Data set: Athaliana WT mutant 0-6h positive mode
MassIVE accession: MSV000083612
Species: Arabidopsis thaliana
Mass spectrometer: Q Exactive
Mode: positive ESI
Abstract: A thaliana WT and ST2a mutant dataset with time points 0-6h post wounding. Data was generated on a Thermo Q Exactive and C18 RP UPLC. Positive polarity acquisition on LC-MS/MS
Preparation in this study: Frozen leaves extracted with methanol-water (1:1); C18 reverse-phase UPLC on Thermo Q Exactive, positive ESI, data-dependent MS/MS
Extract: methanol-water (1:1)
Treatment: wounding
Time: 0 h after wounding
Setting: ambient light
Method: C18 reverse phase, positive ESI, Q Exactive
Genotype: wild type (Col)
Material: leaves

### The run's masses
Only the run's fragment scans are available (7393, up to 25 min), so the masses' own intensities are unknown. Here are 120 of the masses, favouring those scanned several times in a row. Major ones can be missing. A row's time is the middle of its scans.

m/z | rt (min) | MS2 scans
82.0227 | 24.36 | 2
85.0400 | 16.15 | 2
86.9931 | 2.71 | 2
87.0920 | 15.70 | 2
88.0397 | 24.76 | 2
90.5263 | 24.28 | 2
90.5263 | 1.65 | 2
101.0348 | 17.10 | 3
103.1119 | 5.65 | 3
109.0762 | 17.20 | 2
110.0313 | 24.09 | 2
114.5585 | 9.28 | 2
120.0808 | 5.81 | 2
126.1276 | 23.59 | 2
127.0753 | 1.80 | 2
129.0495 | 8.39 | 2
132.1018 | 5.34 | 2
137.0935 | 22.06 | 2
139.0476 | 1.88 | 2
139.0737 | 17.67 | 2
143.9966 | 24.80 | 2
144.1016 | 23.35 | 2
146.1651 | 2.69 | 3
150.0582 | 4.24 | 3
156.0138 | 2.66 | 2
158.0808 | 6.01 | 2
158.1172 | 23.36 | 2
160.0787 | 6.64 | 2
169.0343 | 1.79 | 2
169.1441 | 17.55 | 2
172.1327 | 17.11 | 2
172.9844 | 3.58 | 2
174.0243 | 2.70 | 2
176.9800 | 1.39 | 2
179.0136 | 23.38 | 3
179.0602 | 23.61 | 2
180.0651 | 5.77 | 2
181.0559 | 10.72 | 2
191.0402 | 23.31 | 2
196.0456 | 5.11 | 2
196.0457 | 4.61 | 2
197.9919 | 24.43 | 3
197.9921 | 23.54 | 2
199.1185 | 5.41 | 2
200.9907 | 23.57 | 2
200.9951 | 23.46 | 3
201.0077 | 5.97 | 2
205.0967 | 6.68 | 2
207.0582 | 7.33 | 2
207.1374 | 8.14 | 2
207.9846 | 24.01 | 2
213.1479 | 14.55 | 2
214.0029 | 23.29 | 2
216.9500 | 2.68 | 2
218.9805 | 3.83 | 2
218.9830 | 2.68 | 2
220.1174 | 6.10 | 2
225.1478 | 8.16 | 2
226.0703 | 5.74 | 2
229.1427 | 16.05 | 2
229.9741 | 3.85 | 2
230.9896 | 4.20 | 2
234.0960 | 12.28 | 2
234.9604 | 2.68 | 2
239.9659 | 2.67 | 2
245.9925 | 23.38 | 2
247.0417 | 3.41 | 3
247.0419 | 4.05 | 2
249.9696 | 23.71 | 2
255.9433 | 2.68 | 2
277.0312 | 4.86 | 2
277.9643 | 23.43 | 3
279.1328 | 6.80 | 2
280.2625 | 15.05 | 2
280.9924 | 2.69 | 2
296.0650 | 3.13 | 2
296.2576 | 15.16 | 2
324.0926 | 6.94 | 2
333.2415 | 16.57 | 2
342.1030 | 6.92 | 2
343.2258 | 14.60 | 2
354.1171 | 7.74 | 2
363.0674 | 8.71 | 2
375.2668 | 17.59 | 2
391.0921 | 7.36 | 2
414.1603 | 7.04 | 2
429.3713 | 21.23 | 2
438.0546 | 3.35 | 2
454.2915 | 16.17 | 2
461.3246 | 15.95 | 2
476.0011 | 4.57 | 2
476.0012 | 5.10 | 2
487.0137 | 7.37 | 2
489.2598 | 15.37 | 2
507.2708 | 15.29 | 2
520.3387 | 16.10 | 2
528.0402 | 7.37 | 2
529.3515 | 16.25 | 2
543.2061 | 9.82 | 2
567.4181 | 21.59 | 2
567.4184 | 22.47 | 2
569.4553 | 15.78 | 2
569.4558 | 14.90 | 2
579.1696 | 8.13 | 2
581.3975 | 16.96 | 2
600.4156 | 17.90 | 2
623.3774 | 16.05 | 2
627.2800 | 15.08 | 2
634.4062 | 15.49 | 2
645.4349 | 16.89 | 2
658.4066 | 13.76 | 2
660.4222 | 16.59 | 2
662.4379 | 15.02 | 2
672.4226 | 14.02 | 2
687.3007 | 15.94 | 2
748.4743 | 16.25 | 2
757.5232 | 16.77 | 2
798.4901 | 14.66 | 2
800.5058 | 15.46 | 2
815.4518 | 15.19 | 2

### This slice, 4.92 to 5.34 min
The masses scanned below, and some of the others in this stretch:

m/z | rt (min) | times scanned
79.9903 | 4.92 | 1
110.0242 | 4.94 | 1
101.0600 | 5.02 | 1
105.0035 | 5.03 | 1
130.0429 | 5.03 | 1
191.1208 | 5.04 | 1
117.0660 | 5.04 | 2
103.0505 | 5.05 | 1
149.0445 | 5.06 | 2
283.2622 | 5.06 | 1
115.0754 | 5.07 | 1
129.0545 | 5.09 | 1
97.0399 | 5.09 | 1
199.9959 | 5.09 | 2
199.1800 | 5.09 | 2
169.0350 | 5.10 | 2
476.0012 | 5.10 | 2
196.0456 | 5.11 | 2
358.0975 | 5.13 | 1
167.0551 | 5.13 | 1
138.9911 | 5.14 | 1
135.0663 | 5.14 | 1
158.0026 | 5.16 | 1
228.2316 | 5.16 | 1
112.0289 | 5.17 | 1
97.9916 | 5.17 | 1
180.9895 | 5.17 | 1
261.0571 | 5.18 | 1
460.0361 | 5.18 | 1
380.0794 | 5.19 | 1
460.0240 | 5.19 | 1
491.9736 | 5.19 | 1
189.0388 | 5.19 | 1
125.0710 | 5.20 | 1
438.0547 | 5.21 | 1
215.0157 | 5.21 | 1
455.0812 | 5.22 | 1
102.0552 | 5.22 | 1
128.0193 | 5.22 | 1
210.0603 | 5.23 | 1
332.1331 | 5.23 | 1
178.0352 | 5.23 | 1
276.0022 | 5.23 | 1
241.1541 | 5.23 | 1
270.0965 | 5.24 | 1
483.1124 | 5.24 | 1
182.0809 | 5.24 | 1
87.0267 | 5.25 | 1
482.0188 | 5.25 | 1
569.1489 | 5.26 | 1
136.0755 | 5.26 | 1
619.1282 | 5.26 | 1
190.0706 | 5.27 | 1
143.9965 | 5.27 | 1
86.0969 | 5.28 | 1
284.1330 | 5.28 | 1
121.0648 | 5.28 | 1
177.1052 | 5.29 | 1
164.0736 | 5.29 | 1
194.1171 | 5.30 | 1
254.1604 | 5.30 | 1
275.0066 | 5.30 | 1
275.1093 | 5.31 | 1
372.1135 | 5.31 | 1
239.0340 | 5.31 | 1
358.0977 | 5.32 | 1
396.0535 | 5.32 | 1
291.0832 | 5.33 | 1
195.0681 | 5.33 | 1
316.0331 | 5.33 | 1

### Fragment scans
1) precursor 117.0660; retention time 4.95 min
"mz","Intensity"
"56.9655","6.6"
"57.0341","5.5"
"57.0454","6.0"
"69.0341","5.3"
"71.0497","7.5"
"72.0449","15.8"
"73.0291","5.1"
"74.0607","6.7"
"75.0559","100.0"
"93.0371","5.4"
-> Likely formula C4H8N2O2 ([M+H]+, ion C4H9N2O2+). Estimated probability 0.96.
Ranked candidates for C4H8N2O2 [M+H]+:
- CC(=O)NNC(C)=O (20%)
- N-Acetylglycinamide, CC(=O)NCC(N)=O (11%)
- N-(formamidomethyl)acetamide, CC(=O)NCNC=O (5%)
- other (64%)
Peaks:
- 75.0559 C2H7N2O+
- 74.0607 C3H8NO+
- 73.0291 C3H5O2+
- 72.0449 C3H6NO+
- 57.0454 C2H5N2+
- 57.0341 C3H5O+

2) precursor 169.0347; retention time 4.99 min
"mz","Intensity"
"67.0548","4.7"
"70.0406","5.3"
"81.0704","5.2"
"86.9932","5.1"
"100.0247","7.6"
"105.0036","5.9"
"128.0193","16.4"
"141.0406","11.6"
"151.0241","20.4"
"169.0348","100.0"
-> The ion is C5H5N4O3+.

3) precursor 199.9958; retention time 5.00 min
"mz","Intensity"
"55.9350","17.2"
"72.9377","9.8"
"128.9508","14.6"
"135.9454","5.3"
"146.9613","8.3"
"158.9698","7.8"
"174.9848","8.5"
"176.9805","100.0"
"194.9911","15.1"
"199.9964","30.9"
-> Likely inorganic or metal-containing ion. Estimated probability 0.80.

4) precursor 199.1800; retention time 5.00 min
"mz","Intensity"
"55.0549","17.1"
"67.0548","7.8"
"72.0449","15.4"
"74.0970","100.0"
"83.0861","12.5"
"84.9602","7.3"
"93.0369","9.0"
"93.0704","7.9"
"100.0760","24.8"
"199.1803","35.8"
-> Likely formula C11H22N2O ([M+H]+, ion C11H23N2O+). Estimated probability 0.97.
Ranked candidates for C11H22N2O [M+H]+:
- 3-cyclohexyl-1,1-diethylurea, CCN(CC)C(=O)NC1CCCCC1 (22%)
- 3-(cyclopentylmethyl)-1,1-diethylurea, CCN(CC)C(=O)NCC1CCCC1 (4%)
- other (74%)
Peaks:
- 199.1803 precursor
- 100.0760 C5H10NO+
- 93.0704 C7H9+
- 83.0861 C6H11+
- 74.0970 C4H12N+
- 72.0449 C3H6NO+
- 67.0548 C5H7+
- 55.0549 C4H7+

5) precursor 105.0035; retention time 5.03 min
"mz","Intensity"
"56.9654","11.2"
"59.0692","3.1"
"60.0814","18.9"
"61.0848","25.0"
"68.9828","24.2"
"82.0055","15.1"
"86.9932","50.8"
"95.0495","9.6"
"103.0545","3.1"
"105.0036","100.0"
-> Neutral losses: H2O to 86.9932, 2 H2O to 68.9828.

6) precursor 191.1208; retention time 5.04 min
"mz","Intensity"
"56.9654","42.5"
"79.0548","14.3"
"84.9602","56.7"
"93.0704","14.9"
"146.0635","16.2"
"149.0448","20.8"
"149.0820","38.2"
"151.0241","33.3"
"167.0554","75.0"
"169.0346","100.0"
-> Neutral losses: C2H7N to 146.0635.

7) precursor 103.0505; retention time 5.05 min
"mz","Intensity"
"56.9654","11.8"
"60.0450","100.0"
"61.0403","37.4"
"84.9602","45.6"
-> Neutral losses: C2H2O to 61.0403, HNCO to 60.0450. Small ions: 60.0450 C2H6NO+.

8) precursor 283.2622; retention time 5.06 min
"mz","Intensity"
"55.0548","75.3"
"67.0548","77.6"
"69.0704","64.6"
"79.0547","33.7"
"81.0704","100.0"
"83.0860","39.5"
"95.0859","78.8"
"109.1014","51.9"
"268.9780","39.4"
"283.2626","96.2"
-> Likely formula C18H34O2 ([M+H]+, ion C18H35O2+). Estimated probability 0.80.
Peaks:
- 283.2626 precursor
- 109.1014 C8H13+
- 95.0859 C7H11+
- 83.0860 C6H11+
- 81.0704 C6H9+
- 79.0547 C6H7+
- 69.0704 C5H9+
- 67.0548 C5H7+
- 55.0548 C4H7+

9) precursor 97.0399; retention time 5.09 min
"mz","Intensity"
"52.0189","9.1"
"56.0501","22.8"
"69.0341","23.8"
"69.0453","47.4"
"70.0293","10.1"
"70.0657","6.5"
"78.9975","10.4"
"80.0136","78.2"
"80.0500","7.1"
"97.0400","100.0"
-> Likely formula C4H4N2O ([M+H]+, ion C4H5N2O+). Estimated probability 0.88.
Ranked candidates for C4H4N2O [M+H]+:
- Pyrimidone, Oc1ncccn1 (11%)
- 3(2H)-Pyridazinone, O=c1cccn[nH]1 (8%)
- 2H-pyrimidin-5-one, O=C1C=NCN=C1 (5%)
- 1H-pyrimidin-6-one, O=c1ccnc[nH]1 (3%)
- other (73%)
Peaks:
- 97.0400 precursor
- 80.0136 C4H2NO+
- 70.0293 C3H4NO+
- 69.0453 C3H5N2+
- 52.0189 C3H2N+

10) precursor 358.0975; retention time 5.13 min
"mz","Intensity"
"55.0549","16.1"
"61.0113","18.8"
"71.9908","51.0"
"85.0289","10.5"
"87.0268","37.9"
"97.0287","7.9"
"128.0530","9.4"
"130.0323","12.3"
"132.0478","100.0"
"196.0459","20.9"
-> C12H23NO7S2, [M+H]+: OC1C(SC(CCCCS(C)=O)=NO)OC(CO)C(O)C1O or an isomer (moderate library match).
Peaks:
- 132.0478 C5H10NOS+
- 130.0323 C5H8NOS+
- 128.0530 C6H10NS+
- 97.0287 C5H5O2+
- 87.0268 C4H7S+
- 61.0113 C2H5S+

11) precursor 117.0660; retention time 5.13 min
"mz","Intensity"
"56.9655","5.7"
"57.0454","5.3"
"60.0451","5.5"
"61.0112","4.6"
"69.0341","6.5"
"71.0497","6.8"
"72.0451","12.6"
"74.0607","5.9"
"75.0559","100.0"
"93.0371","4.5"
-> Likely formula C4H8N2O2 ([M+H]+, ion C4H9N2O2+). Estimated probability 0.96.
Ranked candidates for C4H8N2O2 [M+H]+:
- CC(=O)NNC(C)=O (20%)
- N-Acetylglycinamide, CC(=O)NCC(N)=O (11%)
- N-(formamidomethyl)acetamide, CC(=O)NCNC=O (5%)
- other (64%)
Peaks:
- 75.0559 C2H7N2O+
- 74.0607 C3H8NO+
- 72.0451 C3H6NO+
- 60.0451 C2H6NO+
- 57.0454 C2H5N2+

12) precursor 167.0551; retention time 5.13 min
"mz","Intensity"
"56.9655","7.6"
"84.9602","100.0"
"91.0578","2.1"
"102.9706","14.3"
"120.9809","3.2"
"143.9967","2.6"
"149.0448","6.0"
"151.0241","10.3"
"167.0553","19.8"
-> Likely formula C6H6N4O2 ([M+H]+, ion C6H7N4O2+). Some main peaks are unassigned, so the spectrum may be mixed.

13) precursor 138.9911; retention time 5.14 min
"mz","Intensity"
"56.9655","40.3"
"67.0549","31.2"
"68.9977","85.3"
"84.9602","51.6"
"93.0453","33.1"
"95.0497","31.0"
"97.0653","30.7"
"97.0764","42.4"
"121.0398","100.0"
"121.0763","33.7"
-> Neutral losses: 3 H2O to 84.9602.

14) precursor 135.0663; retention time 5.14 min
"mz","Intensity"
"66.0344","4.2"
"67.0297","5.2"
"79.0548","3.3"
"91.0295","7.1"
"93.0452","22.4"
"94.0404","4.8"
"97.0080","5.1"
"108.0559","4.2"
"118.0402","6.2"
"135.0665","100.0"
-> Likely formula C6H6N4 ([M+H]+, ion C6H7N4+). Estimated probability 0.99. Class: Diazines.
Ranked candidates for C6H6N4 [M+H]+:
- 2-amino-4-methylpyrimidine-5-carbonitrile, Cc1nc(N)ncc1C#N (18%)
- other (82%)
Peaks:
- 135.0665 precursor
- 118.0402 C6H4N3+
- 108.0559 C5H6N3+
- 94.0404 C4H4N3+
- 93.0452 C5H5N2+
- 91.0295 C5H3N2+
- 67.0297 C3H3N2+
- 66.0344 C4H4N+

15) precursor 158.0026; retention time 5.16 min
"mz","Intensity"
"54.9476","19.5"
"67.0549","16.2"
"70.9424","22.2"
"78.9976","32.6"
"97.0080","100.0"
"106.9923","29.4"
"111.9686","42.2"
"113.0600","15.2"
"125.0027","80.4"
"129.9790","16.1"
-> Unassigned.

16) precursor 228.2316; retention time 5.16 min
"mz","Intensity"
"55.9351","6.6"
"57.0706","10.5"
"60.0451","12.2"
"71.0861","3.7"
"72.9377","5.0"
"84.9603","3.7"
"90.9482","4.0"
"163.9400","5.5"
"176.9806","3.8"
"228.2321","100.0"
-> Best ion formula, uncertain: C14H30NO+.

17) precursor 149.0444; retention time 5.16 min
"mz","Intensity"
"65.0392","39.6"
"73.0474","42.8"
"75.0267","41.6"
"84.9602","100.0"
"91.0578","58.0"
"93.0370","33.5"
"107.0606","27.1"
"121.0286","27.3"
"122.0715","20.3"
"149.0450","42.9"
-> Small ions: 65.0392 C5H5+.

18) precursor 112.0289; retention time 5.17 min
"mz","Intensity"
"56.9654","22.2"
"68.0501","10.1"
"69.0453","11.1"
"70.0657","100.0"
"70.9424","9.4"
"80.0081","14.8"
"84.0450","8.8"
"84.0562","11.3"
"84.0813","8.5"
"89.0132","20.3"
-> No confident match or formula.

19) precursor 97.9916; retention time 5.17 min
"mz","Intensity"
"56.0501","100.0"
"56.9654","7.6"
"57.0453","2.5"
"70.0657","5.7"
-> Unassigned.

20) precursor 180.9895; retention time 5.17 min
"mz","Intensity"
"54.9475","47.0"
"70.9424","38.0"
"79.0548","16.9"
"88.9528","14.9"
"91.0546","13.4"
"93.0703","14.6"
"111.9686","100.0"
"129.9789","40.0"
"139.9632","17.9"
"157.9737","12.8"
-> Likely inorganic or metal-containing ion. This scan alone may not settle the call. Estimated probability 0.78.

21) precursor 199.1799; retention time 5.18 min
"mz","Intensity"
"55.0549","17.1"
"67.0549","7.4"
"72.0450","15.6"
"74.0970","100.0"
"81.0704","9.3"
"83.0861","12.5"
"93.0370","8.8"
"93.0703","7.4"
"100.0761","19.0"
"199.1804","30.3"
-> Likely formula C11H22N2O ([M+H]+, ion C11H23N2O+). Estimated probability 0.97.
Ranked candidates for C11H22N2O [M+H]+:
- 3-cyclohexyl-1,1-diethylurea, CCN(CC)C(=O)NC1CCCCC1 (22%)
- 3-(cyclopentylmethyl)-1,1-diethylurea, CCN(CC)C(=O)NCC1CCCC1 (4%)
- other (74%)
Peaks:
- 199.1804 precursor
- 100.0761 C5H10NO+
- 93.0703 C7H9+
- 83.0861 C6H11+
- 81.0704 C6H9+
- 74.0970 C4H12N+
- 72.0450 C3H6NO+
- 67.0549 C5H7+
- 55.0549 C4H7+

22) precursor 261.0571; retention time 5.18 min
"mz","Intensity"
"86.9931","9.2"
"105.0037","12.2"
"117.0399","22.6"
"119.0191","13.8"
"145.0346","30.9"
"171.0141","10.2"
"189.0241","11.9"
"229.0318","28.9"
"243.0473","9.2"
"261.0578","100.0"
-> Likely formula C8H14O8 ([M+Na]+, ion C8H14NaO8+).

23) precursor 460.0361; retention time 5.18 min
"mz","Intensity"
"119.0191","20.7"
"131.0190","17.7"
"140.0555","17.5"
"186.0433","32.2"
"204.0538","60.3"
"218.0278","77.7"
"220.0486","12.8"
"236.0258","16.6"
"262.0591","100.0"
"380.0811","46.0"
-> [M+Na]+ of C12H23NO10S3; probably Glucoraphanin, C[S+]([O-])CCCCC(=NOS(=O)(=O)O)SC1OC(CO)C(O)C(O)C1O or a near isomer. Estimated probability 0.75.
Ranked candidates for C12H23NO10S3 [M+Na]+:
- Glucoraphanin, C[S+]([O-])CCCCC(=NOS(=O)(=O)O)SC1OC(CO)C(O)C(O)C1O (26%)
- other (74%)
Peaks:
- 380.0811 C12H23NNaO7S2+
- 262.0591 C6H16NO8S+
- 186.0433 C4H12NO5S+
- 140.0555 C3H10NO5+

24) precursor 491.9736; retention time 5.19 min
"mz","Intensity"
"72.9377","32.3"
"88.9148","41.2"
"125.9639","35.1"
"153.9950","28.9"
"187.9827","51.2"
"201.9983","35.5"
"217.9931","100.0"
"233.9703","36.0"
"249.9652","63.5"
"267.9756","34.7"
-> Likely inorganic or metal-containing ion. Estimated probability 0.80.

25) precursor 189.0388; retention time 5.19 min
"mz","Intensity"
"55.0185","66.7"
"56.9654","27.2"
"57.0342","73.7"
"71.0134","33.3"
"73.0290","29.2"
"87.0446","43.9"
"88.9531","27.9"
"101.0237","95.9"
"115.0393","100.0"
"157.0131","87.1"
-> The ion is C7H9O6+. Estimated probability 1.00.
Peaks:
- 157.0131 C6H5O5+
- 115.0393 C5H7O3+
- 101.0237 C4H5O3+
- 87.0446 C4H7O2+
- 73.0290 C3H5O2+
- 71.0134 C3H3O2+
- 57.0342 C3H5O+
- 55.0185 C3H3O+

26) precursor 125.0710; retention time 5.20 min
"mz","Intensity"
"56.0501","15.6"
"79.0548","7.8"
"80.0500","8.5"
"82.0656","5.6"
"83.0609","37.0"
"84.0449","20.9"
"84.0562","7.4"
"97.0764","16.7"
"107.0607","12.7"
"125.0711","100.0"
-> The ion is C6H9N2O+. Estimated probability 0.94.
Peaks:
- 125.0711 precursor
- 107.0607 C6H7N2+
- 97.0764 C5H9N2+
- 84.0449 C4H6NO+
- 83.0609 C4H7N2+
- 82.0656 C5H8N+
- 80.0500 C5H6N+
- 56.0501 C3H6N+

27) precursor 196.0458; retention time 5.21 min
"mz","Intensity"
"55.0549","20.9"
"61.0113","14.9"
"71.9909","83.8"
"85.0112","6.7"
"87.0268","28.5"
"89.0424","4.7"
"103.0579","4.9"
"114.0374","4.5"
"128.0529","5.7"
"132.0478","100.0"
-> Likely formula C6H13NO2S2 ([M+H]+, ion C6H14NO2S2+). Estimated probability 0.99.
Peaks:
- 132.0478 C5H10NOS+
- 128.0529 C6H10NS+
- 114.0374 C5H8NS+
- 103.0579 C5H11S+
- 89.0424 C4H9S+
- 87.0268 C4H7S+
- 85.0112 C4H5S+
- 71.9909 C2H2NS+
- 61.0113 C2H5S+
- 55.0549 C4H7+

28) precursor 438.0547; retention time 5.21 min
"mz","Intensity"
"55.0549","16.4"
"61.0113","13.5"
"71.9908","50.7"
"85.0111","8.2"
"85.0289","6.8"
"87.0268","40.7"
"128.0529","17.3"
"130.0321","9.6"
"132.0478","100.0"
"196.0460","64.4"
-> Appears at about the same time as scan 23, and the two masses fit one molecule, C12H23NO10S3, as [M+Na]+ there and [M+H]+ here. Neutral formula C12H23NO10S3 ([M+H]+); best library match Glucoraphanin, SMILES CS(=O)CCCCC(=NOS(=O)(=O)O)SC1OC(CO)C(O)C(O)C1O. Belongs to Organooxygen compounds.
Peaks:
- 132.0478 C5H10NOS+
- 130.0321 C5H8NOS+
- 128.0529 C6H10NS+
- 87.0268 C4H7S+
- 85.0289 C4H5O2+
- 85.0111 C4H5S+
- 71.9908 C2H2NS+
- 61.0113 C2H5S+
- 55.0549 C4H7+

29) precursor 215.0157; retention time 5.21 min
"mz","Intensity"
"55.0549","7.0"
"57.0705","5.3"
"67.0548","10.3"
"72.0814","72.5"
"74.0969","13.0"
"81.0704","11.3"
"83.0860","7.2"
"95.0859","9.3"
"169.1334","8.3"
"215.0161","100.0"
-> The ion is C6H8NaO7+. Another ion of the same compound would help confirm this.

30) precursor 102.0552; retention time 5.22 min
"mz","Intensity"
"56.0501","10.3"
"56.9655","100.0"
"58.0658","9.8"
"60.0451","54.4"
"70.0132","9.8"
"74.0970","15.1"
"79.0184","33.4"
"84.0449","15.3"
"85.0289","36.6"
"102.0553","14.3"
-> Best ion formula, uncertain: C4H8NO2+. May be an in-source fragment.

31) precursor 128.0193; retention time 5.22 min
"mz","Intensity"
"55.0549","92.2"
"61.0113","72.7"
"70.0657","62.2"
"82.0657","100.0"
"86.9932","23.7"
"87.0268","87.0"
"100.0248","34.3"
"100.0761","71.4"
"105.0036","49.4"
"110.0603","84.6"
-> Neutral losses: CO to 100.0248.

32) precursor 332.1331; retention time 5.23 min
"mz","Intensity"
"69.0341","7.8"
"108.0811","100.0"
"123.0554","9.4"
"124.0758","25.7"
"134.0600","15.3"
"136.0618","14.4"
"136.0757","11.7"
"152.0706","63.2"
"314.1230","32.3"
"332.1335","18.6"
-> Tentatively Pyridoxine + O-Hex, Cc1ncc(COC2OC(CO)C(O)C(O)C2O)c(CO)c1O or a related isomer (C14H21NO8, [M+H]+). Estimated probability 0.67. Class: Pyridines and derivatives.
Ranked candidates for C14H21NO8 [M+H]+:
- Pyridoxine + O-Hex, Cc1ncc(COC2OC(CO)C(O)C(O)C2O)c(CO)c1O (12%)
- Cc1ncc(COCC2OC(O)C(O)C(O)C2O)c(CO)c1O (6%)
- Cc1ncc(COC2(CO)OC(CO)C(O)C2O)c(CO)c1O (4%)
- other (78%)
Peaks:
- 332.1335 precursor
- 152.0706 C8H10NO2+
- 136.0757 C8H10NO+
- 136.0618 C4H10NO4+
- 134.0600 C8H8NO+
- 124.0758 C7H10NO+
- 108.0811 C7H10N+
- 69.0341 C4H5O+

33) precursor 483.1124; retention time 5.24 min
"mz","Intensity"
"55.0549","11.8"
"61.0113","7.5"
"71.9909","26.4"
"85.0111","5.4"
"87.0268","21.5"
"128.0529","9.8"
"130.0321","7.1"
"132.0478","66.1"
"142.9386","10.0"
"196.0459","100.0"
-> Tentatively (Methylsulfinyl)hexyl glucosinolate, C[S+]([O-])CCCCCCC(=NOS(=O)(=O)O)SC1OC(CO)C(O)C(O)C1O or a related isomer (C14H27NO10S3, [M+NH4]+). Estimated probability 0.54. Class: Organooxygen compounds.
Ranked candidates for C14H27NO10S3 [M+NH4]+:
- (Methylsulfinyl)hexyl glucosinolate, C[S+]([O-])CCCCCCC(=NOS(=O)(=O)O)SC1OC(CO)C(O)C(O)C1O (15%)
- other (85%)
Peaks:
- 132.0478 C5H10NOS+
- 130.0321 C5H8NOS+
- 128.0529 C6H10NS+
- 87.0268 C4H7S+
- 85.0111 C4H5S+
- 71.9909 C2H2NS+
- 61.0113 C2H5S+
- 55.0549 C4H7+

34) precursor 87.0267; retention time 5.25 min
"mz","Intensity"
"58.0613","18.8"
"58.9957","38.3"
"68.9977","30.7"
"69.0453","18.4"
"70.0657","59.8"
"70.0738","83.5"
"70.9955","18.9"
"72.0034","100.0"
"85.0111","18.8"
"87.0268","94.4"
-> Neutral losses: C2H4 to 58.9957.

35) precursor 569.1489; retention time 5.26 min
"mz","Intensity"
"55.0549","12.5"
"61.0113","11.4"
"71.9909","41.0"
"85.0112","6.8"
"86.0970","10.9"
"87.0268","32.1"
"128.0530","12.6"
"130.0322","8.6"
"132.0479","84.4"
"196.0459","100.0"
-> Small ions: 86.0970 C5H12N+, 55.0549 C4H7+.

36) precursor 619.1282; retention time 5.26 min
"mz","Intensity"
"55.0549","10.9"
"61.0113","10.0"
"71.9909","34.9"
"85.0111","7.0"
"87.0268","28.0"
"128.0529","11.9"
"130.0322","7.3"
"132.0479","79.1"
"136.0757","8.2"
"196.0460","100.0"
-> Small ions: 55.0549 C4H7+.

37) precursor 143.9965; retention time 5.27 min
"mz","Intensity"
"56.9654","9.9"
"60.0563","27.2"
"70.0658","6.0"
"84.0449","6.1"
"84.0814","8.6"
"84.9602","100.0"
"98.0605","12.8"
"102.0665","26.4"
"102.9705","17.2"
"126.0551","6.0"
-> Not annotated.

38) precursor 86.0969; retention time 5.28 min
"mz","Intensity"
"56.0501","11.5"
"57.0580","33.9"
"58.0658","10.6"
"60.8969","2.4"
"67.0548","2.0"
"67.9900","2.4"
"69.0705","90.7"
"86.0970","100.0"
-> Neutral losses: NH3 to 69.0705, C2H4 to 58.0658. Small ions: 69.0705 C5H9+, 58.0658 C3H8N+, 56.0501 C3H6N+.

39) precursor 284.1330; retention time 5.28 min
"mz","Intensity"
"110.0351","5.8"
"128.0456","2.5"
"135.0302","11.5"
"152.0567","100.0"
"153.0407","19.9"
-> Best ion formula, uncertain: C11H18N5O4+. Estimated probability 0.59.
Peaks:
- 153.0407 C5H5N4O2+
- 152.0567 C5H6N5O+
- 135.0302 C5H3N4O+
- 110.0351 C4H4N3O+

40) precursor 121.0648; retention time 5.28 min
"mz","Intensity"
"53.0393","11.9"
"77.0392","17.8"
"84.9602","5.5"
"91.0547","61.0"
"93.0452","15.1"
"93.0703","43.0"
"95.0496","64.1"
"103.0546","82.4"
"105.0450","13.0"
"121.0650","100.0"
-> The ion is C8H9O+. Estimated probability 1.00.
Peaks:
- 121.0650 precursor
- 103.0546 C8H7+
- 95.0496 C6H7O+
- 93.0703 C7H9+
- 91.0547 C7H7+
- 77.0392 C6H5+
- 53.0393 C4H5+

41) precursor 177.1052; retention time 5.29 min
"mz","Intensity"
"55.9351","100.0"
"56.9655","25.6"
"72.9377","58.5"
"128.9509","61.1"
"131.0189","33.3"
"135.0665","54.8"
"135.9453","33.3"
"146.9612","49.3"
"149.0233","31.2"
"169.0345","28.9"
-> Best ion formula, uncertain: C7H17N2OS+. Another ion of the same compound would help confirm this. Some main peaks are unassigned, so the spectrum may be mixed.

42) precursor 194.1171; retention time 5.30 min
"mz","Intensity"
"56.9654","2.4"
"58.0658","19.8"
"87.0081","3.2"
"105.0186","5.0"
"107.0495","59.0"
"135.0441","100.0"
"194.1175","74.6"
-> Tentatively (4-carboxyphenyl)methyl-trimethylazanium, C[N+](C)(C)Cc1ccc(C(=O)O)cc1 or a related isomer (C11H16NO2, [M]+). Estimated probability 0.52.
Ranked candidates for C11H16NO2 [M]+:
- (4-carboxyphenyl)methyl-trimethylazanium, C[N+](C)(C)Cc1ccc(C(=O)O)cc1 (34%)
- (3-carboxyphenyl)methyl-trimethylazanium, C[N+](C)(C)Cc1cccc(C(=O)O)c1 (6%)
- other (60%)
Peaks:
- 194.1175 precursor
- 135.0441 C8H7O2+
- 107.0495 C7H7O+
- 58.0658 C3H8N+

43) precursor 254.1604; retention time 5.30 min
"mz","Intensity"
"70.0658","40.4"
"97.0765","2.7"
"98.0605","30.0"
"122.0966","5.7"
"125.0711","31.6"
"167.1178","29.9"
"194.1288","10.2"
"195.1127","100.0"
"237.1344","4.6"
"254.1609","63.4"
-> Tentatively Verpacamide A, NC(N)=NCCCC1NC(=O)C2CCCN2C1=O or a related isomer (C11H19N5O2, [M+H]+). Estimated probability 0.51. Class: Carboxylic acids and derivatives.
Ranked candidates for C11H19N5O2 [M+H]+:
- Verpacamide A, NC(N)=NCCCC1NC(=O)C2CCCN2C1=O (39%)
- other (61%)
Peaks:
- 254.1609 precursor
- 237.1344 C11H17N4O2+
- 195.1127 C10H15N2O2+
- 194.1288 C10H16N3O+
- 167.1178 C9H15N2O+
- 125.0711 C6H9N2O+
- 122.0966 C8H12N+
- 98.0605 C5H8NO+
- 70.0658 C4H8N+

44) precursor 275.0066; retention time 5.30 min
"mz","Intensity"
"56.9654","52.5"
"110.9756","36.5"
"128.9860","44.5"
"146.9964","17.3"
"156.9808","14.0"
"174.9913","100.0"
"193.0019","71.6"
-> Likely metal adduct ion. Estimated probability 0.89.

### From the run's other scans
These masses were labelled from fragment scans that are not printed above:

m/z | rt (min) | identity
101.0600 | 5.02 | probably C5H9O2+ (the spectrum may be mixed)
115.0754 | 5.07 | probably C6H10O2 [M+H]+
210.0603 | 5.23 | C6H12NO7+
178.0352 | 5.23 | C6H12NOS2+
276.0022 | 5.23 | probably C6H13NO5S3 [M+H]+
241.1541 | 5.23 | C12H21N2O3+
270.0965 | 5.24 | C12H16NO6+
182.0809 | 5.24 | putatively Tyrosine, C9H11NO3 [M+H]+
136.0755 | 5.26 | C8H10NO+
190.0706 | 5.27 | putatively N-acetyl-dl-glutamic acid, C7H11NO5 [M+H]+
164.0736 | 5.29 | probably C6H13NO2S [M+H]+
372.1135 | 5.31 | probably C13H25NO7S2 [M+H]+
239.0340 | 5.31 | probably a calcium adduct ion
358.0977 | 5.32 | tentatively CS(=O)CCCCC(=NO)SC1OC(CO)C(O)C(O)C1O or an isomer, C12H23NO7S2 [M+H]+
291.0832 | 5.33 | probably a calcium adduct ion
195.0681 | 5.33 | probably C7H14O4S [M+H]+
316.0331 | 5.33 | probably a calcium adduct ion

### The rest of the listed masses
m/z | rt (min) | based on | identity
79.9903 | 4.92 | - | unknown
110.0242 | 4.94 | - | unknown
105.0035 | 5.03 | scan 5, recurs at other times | unknown (perhaps background, or a peak's tail)
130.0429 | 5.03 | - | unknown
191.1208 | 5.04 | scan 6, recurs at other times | unknown (perhaps background, or a peak's tail)
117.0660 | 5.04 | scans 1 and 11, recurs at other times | probably C4H8N2O2 [M+H]+ (perhaps background, or a peak's tail)
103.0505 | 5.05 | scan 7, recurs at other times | unknown (perhaps background, or a peak's tail)
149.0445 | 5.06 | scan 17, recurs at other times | unknown (perhaps background, or a peak's tail)
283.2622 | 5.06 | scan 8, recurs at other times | probably C18H34O2 [M+H]+ (perhaps background, or a peak's tail)
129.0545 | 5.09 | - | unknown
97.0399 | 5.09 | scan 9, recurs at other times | probably C4H4N2O [M+H]+ (perhaps background, or a peak's tail)
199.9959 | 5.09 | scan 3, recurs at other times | probably an inorganic or metal-containing ion (perhaps background, or a peak's tail)
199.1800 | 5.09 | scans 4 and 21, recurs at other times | probably C11H22N2O [M+H]+ (perhaps background, or a peak's tail)
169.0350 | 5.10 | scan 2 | probably C5H5N4O3+
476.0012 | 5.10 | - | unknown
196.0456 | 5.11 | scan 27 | probably C6H13NO2S2 [M+H]+
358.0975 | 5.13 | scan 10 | tentatively CS(=O)CCCCC(=NO)SC1OC(CO)C(O)C(O)C1O or an isomer, C12H23NO7S2 [M+H]+
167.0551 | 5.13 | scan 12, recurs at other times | probably C6H6N4O2 [M+H]+ (the spectrum may be mixed) (perhaps background, or a peak's tail)
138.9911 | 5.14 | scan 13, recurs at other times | unknown (perhaps background, or a peak's tail)
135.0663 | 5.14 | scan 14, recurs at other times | probably C6H6N4 [M+H]+ (perhaps background, or a peak's tail)
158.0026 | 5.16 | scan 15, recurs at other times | unknown (perhaps background, or a peak's tail)
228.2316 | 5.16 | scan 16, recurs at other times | tentatively C14H30NO+ (perhaps background, or a peak's tail)
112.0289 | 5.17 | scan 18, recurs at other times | unknown (perhaps background, or a peak's tail)
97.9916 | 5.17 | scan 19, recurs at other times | unknown (perhaps background, or a peak's tail)
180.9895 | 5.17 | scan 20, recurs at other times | probably an inorganic or metal-containing ion (perhaps background, or a peak's tail)
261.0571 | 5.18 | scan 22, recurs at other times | probably C8H14O8 [M+Na]+ (perhaps background, or a peak's tail)
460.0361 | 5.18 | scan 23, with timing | probably [M+Na]+ of the molecule that gives 438.0547 (putatively Glucoraphanin)
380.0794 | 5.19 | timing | probably [M+Na]+ of the molecule that gives 358.0975 (tentatively CS(=O)CCCCC(=NO)SC1OC(CO)C(O)C(O)C1O or an isomer)
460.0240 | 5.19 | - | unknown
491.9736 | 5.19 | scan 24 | probably an inorganic or metal-containing ion
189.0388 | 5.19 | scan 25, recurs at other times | C7H9O6+ (perhaps background, or a peak's tail)
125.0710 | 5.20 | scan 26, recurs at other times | C6H9N2O+ (perhaps background, or a peak's tail)
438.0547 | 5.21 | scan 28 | putatively Glucoraphanin, C12H23NO10S3 [M+H]+
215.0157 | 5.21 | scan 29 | probably C6H8NaO7+
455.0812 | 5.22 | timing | probably [M+NH4]+ of the molecule that gives 438.0547 (putatively Glucoraphanin)
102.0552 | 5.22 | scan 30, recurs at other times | tentatively C4H8NO2+ (perhaps background, or a peak's tail)
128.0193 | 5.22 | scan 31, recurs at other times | unknown (perhaps background, or a peak's tail)
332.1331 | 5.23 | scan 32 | tentatively Pyridoxine + O-Hex or an isomer, C14H21NO8 [M+H]+
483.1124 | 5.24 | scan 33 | tentatively (Methylsulfinyl)hexyl glucosinolate or an isomer, C14H27NO10S3 [M+NH4]+
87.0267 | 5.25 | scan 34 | unknown
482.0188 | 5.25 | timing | probably [M+2Na-H]+ of the molecule that gives 438.0547 (putatively Glucoraphanin)
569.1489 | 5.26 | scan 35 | unknown
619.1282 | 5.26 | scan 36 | unknown
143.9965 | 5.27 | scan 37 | unknown
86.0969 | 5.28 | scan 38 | unknown
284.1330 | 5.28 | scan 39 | tentatively C11H18N5O4+
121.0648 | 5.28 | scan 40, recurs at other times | C8H9O+ (perhaps background, or a peak's tail)
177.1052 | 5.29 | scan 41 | tentatively C7H17N2OS+ (the spectrum may be mixed)
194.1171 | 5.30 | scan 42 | tentatively (4-carboxyphenyl)methyl-trimethylazanium or an isomer, C11H16NO2 [M]+, usually a lab contaminant
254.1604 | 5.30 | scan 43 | tentatively Verpacamide A or an isomer, C11H19N5O2 [M+H]+
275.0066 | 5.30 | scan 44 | probably a metal adduct ion
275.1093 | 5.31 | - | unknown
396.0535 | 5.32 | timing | probably [M+K]+ of the molecule that gives 358.0977 (tentatively CS(=O)CCCCC(=NO)SC1OC(CO)C(O)C(O)C1O or an isomer)

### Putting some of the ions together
- At 5.13 min, 2 masses probably come from one molecule, tentatively CS(=O)CCCCC(=NO)SC1OC(CO)C(O)C(O)C1O or an isomer (C12H23NO7S2): 358.0975 [M+H]+ and 380.0794 [M+Na]+.
- At 5.21 min, 4 masses probably come from one molecule, putatively Glucoraphanin (C12H23NO10S3): 438.0547 [M+H]+, 460.0361 [M+Na]+, 455.0812 [M+NH4]+ and 482.0188 [M+2Na-H]+.
- At 5.32 min, 2 masses probably come from one molecule, tentatively CS(=O)CCCCC(=NO)SC1OC(CO)C(O)C(O)C1O or an isomer (C12H23NO7S2): 358.0977 [M+H]+ and 396.0535 [M+K]+.